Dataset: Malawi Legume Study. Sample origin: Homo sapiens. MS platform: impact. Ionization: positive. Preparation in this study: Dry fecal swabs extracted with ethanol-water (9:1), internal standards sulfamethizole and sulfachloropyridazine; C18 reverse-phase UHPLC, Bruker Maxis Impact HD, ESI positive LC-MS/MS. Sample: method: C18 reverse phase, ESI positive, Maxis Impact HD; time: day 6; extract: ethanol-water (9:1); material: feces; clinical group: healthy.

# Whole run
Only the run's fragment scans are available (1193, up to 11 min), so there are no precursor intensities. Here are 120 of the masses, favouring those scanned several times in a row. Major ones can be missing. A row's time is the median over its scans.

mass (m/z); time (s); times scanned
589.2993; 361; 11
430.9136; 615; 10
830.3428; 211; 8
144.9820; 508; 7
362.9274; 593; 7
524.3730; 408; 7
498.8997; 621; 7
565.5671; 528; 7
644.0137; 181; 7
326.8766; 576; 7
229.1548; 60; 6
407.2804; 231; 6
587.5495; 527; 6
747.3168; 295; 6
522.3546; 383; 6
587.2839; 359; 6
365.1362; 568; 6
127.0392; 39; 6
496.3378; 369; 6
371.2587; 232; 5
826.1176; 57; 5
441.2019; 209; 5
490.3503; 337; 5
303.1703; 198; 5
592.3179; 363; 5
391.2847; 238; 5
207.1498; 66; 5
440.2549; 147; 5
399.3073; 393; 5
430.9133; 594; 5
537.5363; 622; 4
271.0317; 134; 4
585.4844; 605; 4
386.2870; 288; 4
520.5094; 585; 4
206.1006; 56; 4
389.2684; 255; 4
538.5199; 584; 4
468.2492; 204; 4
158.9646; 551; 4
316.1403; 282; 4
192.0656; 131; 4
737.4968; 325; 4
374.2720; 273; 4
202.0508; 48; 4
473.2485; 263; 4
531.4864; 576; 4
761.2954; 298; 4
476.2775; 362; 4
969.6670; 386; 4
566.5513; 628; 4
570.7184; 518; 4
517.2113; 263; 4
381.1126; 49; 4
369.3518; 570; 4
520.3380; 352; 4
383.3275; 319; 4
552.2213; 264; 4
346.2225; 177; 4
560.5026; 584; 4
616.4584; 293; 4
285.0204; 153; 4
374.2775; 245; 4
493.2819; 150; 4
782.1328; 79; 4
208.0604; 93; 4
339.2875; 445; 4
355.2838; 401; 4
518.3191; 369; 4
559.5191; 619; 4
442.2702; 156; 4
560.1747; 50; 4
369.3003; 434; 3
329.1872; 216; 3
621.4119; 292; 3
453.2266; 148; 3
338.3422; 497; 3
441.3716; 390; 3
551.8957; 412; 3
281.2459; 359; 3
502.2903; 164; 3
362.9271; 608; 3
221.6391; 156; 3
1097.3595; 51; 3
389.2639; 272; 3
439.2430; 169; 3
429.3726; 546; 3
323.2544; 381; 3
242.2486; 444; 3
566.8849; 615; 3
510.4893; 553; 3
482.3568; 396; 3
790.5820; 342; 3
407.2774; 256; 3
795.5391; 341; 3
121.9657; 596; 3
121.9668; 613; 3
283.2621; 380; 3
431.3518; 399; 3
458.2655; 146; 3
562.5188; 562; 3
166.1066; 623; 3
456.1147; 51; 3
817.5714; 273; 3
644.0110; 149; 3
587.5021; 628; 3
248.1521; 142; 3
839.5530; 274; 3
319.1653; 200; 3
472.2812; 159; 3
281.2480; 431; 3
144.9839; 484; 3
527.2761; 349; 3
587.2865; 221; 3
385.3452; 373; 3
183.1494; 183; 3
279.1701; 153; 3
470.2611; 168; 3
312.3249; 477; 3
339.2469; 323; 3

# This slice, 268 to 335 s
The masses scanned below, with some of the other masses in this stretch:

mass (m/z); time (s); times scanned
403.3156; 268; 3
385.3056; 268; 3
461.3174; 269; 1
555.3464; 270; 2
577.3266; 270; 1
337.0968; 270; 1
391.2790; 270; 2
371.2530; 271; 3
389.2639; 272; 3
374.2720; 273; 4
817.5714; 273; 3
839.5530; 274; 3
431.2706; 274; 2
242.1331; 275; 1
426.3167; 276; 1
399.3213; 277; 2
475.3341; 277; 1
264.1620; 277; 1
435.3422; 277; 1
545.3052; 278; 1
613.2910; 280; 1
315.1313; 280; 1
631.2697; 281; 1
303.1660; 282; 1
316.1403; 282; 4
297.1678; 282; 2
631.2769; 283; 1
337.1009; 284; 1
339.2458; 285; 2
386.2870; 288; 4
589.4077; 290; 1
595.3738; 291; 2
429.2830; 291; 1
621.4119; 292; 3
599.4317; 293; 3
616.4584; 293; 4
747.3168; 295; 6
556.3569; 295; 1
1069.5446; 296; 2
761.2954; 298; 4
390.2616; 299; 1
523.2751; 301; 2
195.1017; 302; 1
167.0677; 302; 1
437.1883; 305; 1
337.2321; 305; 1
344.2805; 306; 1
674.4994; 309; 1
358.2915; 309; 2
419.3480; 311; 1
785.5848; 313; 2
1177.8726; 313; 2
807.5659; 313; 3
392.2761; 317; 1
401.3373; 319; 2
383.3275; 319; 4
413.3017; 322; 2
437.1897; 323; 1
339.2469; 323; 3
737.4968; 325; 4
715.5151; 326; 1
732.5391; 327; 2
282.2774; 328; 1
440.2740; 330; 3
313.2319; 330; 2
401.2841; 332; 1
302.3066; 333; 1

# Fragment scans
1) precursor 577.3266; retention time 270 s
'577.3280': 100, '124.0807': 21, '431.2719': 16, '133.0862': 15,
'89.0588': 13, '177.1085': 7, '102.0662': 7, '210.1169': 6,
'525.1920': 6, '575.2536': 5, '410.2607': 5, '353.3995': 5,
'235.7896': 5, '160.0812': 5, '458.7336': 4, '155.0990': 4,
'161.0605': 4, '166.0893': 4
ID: By mass alone: 89.0588 C4H9O2+.

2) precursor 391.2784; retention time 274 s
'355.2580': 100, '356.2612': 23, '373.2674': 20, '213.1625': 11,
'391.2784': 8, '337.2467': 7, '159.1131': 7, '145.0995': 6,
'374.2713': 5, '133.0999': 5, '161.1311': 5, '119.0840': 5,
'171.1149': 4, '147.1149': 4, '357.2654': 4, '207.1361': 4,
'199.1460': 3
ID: Ranked ion formulas (unconfirmed): C19H39N2O6+ 0.23. Mass differences fit H2O to 373.2674, 2 H2O to 355.2580.

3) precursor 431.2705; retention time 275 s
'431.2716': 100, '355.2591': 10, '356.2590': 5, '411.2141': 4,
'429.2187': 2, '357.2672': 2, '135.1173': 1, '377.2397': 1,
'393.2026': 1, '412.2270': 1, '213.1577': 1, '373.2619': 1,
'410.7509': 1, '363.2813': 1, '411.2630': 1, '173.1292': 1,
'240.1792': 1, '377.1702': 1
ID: Mass differences fit 3 H2O to 377.2397. By mass alone: 135.1173 C10H15+.

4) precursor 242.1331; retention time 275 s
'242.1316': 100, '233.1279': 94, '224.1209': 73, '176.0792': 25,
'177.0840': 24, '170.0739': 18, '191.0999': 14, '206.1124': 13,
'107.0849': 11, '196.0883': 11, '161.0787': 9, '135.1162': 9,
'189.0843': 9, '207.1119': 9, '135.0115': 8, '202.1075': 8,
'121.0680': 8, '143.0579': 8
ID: Mass differences fit 2 H2O to 206.1124.

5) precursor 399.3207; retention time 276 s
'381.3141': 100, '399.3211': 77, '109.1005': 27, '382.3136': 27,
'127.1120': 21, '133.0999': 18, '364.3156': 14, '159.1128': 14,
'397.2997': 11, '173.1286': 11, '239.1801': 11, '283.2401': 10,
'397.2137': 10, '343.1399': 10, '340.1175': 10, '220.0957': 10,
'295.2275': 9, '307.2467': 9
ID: Ranked ion formulas (unconfirmed): C22H43N2O4+ 0.21.

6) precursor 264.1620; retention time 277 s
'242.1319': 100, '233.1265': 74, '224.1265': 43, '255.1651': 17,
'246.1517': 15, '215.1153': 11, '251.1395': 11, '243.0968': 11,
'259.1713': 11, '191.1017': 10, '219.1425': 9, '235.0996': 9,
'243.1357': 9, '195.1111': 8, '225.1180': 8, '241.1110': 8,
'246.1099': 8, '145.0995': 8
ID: Mass differences fit H2O to 246.1517.

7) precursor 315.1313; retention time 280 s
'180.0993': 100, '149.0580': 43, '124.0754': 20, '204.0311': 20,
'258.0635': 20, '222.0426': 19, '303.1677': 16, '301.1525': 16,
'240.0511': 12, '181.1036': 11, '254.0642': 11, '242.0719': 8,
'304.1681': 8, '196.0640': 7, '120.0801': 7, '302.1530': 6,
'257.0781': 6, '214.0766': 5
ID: [M+H]+ of C13H14N8O2; best candidate, uncertain: Molidustat, O=c1c(-n2ccnn2)c[nH]n1-c1cc(N2CCOCC2)ncn1.
Chance of each structure for C13H14N8O2 [M+H]+:
- Molidustat, O=c1c(-n2ccnn2)c[nH]n1-c1cc(N2CCOCC2)ncn1: 0.56
- Oc1c(-n2ccnn2)cnn1-c1cc(N2CCOCC2)ncn1: 0.05
- none of these: 0.39
Fragment ions:
- 257.0781 C11H9N6O2+ (loss of C2H6N2)
- 240.0511 C11H6N5O2+ (loss of C2H9N3)
- 124.0754 C7H10NO+
- 120.0801 C8H10N+

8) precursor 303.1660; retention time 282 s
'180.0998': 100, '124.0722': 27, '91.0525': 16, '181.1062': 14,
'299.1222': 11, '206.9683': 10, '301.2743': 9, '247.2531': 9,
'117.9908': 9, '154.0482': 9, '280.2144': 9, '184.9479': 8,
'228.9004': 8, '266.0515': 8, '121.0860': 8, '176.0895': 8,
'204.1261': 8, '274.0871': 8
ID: Ion formula probably C12H23N4O5+. May be an in-source fragment.
Fragment ions:
- 181.1062 C7H17O5+
- 121.0860 C5H13O3+

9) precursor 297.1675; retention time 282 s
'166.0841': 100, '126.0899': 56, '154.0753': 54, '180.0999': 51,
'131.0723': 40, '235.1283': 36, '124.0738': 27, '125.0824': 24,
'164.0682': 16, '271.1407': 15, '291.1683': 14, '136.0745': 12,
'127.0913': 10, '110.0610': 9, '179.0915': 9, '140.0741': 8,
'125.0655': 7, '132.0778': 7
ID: By mass alone: 110.0610 C6H8NO+.

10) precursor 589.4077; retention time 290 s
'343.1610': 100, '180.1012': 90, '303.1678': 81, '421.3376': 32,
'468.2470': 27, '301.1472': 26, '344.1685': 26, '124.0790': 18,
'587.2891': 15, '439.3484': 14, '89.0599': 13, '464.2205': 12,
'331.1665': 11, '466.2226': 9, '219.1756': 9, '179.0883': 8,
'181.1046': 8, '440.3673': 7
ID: The ion is C35H57O7+. This scan alone may not settle the call. Much of the strong signal is not assigned to this ion.

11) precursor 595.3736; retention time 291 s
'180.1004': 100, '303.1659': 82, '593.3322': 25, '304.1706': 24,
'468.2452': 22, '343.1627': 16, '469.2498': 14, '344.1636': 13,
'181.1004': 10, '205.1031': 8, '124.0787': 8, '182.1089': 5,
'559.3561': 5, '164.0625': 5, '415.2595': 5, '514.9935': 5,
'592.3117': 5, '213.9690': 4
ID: [M+H]+ of C35H50N2O6; best candidate, uncertain: Trp-CA, CC(CCC(=O)NC(Cc1c[nH]c2ccccc12)C(=O)O)C1CCC2C3C(O)CC4CC(O)CCC4(C)C3CC(O)C12C. Likely class: Steroids and steroid derivatives. This scan alone may not settle the call.
Chance of each structure for C35H50N2O6 [M+H]+:
- Trp-CA, CC(CCC(=O)NC(Cc1c[nH]c2ccccc12)C(=O)O)C1CCC2C3C(O)CC4CC(O)CCC4(C)C3CC(O)C12C: 0.63
- CC(CCC(=O)n1cc(CC(N)C(=O)O)c2ccccc21)C1CCC2C3C(O)CC4CC(O)CCC4(C)C3CC(O)C12C: 0.03
- none of these: 0.34
Fragment ions:
- 559.3561 C35H47N2O4+ (loss of 2 H2O)
- 415.2595 C24H35N2O4+
- 343.1627 C19H23N2O4+
- 181.1004 C14H13+

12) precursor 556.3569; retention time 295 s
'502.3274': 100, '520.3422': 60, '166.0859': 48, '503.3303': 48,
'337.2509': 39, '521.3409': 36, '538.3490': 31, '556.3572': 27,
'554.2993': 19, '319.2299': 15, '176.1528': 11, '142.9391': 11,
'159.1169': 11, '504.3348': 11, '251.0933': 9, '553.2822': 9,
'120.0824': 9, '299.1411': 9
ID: Mass differences fit H2O to 538.3490, 3 H2O to 502.3274. By mass alone: 159.1169 C12H15+.

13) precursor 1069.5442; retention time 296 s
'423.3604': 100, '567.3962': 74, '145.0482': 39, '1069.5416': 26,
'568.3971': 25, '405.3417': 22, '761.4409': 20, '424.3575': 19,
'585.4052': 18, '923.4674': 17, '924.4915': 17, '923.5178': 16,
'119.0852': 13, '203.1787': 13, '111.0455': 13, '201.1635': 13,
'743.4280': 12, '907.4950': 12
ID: Ion formula probably C50H85O24+.

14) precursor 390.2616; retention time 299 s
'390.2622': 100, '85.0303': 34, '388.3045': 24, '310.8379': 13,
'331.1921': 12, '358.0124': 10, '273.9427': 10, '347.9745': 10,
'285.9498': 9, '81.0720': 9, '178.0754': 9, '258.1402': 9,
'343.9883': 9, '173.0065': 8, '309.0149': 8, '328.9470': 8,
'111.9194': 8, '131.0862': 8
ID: Ion formula probably C23H36NO4+. This scan alone may not settle the call.

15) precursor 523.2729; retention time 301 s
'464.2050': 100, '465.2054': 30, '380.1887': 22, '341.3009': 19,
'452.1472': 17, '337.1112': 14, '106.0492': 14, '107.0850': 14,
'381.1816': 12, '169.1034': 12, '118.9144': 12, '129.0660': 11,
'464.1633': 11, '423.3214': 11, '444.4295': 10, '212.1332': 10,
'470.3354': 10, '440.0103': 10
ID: By mass alone: 106.0492 C3H8NO3+.

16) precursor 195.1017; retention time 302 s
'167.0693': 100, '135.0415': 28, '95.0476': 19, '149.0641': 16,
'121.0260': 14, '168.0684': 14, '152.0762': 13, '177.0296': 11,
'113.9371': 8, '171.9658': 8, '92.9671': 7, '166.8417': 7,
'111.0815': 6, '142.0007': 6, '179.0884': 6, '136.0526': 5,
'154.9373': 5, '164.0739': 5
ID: Likely formula C11H14O3 ([M+H]+, ion C11H15O3+).

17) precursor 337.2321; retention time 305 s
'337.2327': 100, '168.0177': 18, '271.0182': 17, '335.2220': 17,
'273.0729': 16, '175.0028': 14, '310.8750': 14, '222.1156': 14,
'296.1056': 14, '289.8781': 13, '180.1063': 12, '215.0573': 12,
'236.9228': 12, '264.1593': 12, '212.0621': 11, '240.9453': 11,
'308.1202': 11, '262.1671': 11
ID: Ion formula probably C18H34NaO4+. This ion alone may not settle the call.

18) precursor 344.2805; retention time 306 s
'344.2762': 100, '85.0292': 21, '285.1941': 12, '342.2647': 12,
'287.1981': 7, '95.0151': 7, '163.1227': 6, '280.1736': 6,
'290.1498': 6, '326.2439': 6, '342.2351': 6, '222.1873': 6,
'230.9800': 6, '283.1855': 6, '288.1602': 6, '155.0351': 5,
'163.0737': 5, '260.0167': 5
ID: Ranked ion formulas (unconfirmed): C19H38NO4+ 0.22. By mass alone: 85.0292 C4H5O2+.

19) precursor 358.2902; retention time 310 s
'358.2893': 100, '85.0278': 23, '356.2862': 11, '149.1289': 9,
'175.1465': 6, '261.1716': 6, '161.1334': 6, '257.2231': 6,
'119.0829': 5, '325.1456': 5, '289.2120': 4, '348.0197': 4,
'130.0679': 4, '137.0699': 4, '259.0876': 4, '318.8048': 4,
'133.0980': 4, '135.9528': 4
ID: Unassigned.

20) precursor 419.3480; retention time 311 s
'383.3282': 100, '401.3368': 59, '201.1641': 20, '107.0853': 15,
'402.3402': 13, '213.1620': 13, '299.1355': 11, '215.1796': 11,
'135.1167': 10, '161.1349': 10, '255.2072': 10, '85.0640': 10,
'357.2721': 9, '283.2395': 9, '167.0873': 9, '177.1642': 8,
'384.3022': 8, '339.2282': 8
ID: Ranked ion formulas (unconfirmed): C22H47N2O5+ 0.49. Mass differences fit H2O to 401.3368, 2 H2O to 383.3282. By mass alone: 135.1167 C10H15+, 107.0853 C8H11+.

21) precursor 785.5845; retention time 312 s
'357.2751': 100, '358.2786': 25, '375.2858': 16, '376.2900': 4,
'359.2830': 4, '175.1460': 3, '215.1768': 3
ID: Ion formula probably C48H79O8+. What was isolated is the M+2 isotope of that ion.

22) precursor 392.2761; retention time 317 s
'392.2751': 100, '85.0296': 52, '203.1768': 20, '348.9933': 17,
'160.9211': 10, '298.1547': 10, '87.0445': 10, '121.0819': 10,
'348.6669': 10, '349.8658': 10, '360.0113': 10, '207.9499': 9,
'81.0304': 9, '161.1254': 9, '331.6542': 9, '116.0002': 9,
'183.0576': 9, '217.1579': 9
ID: The ion is C21H39NNaO4+. This ion alone may not settle the call.

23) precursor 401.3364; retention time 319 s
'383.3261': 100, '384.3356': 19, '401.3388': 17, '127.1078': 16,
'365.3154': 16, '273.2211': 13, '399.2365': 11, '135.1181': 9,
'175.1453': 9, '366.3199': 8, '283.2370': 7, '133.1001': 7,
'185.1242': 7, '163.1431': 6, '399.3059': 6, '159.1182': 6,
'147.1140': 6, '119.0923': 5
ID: Ion formula probably C22H45N2O4+. This scan alone may not settle the call.
Fragment ions:
- 401.3388 precursor
- 383.3261 C22H43N2O3+ (loss of H2O)
- 365.3154 C22H41N2O2+ (loss of 2 H2O)
- 283.2370 C16H31N2O2+
- 273.2211 C19H29O+
- 175.1453 C8H19N2O2+
- 163.1431 C7H19N2O2+
- 147.1140 C6H15N2O2+
- 135.1181 C10H15+
- 133.1001 C10H13+

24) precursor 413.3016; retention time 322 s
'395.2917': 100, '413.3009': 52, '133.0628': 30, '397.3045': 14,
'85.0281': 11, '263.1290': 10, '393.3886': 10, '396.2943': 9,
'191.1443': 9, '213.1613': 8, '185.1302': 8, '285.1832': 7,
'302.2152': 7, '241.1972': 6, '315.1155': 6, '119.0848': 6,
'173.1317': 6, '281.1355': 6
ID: Ranked ion formulas (unconfirmed): C25H42NaO3+ 0.33. Mass differences fit H2O to 395.2917. By mass alone: 85.0281 C4H5O2+.

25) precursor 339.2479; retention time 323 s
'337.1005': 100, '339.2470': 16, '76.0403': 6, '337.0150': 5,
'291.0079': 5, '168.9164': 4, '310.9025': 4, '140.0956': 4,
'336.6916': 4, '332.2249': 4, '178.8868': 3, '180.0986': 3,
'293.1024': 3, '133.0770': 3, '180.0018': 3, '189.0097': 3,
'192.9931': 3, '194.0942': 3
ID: Ion formula probably C18H36NaO4+. This scan alone may not settle the call. Much of the strong signal is not assigned to this ion.

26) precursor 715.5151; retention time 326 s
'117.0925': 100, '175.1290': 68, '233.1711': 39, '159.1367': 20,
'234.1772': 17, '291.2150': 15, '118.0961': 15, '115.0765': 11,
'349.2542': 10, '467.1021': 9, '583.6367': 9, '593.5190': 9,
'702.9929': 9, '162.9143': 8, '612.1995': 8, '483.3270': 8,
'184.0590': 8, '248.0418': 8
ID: The ion is C36H75O13+. This scan alone may not settle the call.

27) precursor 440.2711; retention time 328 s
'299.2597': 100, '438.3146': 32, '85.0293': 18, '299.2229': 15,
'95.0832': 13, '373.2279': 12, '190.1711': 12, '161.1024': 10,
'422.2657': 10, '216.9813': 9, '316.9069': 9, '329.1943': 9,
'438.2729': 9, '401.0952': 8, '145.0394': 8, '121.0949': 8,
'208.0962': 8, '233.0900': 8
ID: By mass alone: 85.0293 C4H5O2+.

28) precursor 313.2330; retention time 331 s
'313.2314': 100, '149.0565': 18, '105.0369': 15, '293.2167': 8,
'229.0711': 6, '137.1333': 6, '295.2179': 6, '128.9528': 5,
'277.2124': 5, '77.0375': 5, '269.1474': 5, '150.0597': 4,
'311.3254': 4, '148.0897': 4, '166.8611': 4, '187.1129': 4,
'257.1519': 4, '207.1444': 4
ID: Mass differences fit 2 H2O to 277.2124. By mass alone: 137.1333 C10H17+.

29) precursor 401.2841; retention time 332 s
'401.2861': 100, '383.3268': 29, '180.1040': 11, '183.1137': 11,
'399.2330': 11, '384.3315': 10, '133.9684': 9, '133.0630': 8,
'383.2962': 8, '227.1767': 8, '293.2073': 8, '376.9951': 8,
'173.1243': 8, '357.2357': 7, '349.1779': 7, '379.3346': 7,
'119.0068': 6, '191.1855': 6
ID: Unknown.

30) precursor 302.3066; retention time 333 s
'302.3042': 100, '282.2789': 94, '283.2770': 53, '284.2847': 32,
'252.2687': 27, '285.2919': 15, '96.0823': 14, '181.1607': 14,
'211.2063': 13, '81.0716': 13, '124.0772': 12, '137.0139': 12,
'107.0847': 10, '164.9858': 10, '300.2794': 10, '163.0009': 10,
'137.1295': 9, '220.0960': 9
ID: Ion formula probably C18H40NO2+.

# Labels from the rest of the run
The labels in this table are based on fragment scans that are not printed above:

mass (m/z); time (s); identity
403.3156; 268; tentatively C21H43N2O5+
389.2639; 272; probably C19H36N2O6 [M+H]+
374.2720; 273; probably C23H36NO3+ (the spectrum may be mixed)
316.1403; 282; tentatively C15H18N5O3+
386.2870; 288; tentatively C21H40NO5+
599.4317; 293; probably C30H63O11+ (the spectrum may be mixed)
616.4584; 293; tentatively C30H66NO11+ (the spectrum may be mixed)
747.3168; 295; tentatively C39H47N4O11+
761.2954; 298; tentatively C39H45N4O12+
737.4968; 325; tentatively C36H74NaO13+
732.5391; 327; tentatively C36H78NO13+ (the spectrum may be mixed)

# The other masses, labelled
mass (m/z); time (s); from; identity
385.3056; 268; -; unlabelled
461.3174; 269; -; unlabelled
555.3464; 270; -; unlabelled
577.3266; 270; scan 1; unlabelled
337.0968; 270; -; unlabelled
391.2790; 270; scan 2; unlabelled
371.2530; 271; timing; probably [M+H-H2O]+ of the molecule that gives 389.2639 (C19H36N2O6)
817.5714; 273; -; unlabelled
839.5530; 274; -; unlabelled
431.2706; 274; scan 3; unlabelled
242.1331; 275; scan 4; unlabelled
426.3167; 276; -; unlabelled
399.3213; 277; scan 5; unlabelled
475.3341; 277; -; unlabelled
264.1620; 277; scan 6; unlabelled
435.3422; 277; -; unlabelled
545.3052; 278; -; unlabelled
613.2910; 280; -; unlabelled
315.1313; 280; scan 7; tentatively Molidustat, C13H14N8O2 [M+H]+
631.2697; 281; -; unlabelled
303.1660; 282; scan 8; tentatively C12H23N4O5+
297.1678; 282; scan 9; unlabelled
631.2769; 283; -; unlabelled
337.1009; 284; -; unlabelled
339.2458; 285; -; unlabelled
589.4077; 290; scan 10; probably C35H57O7+ (the spectrum may be mixed)
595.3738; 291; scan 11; tentatively Trp-CA, C35H50N2O6 [M+H]+
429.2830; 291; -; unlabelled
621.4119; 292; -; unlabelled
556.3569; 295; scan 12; unlabelled
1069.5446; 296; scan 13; tentatively C50H85O24+
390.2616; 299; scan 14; tentatively C23H36NO4+
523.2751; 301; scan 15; unlabelled
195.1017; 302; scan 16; probably C11H14O3 [M+H]+
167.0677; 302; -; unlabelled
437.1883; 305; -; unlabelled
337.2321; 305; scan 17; tentatively C18H34NaO4+
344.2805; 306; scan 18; unlabelled
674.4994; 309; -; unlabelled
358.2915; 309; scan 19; unlabelled
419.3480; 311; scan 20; unlabelled
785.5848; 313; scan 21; perhaps an isotope peak of C48H79O8+
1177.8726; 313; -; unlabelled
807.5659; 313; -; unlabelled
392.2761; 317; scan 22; probably C21H39NNaO4+
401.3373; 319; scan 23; tentatively C22H45N2O4+
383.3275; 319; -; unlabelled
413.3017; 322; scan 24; unlabelled
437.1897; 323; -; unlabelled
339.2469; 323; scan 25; tentatively C18H36NaO4+ (the spectrum may be mixed)
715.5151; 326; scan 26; probably C36H75O13+
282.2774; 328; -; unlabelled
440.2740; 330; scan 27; unlabelled
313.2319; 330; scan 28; unlabelled
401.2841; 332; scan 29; unlabelled
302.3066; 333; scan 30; tentatively C18H40NO2+

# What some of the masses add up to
- At 272 s, 2 masses probably come from one molecule, C19H36N2O6: 389.2639 [M+H]+ and 371.2530 [M+H-H2O]+.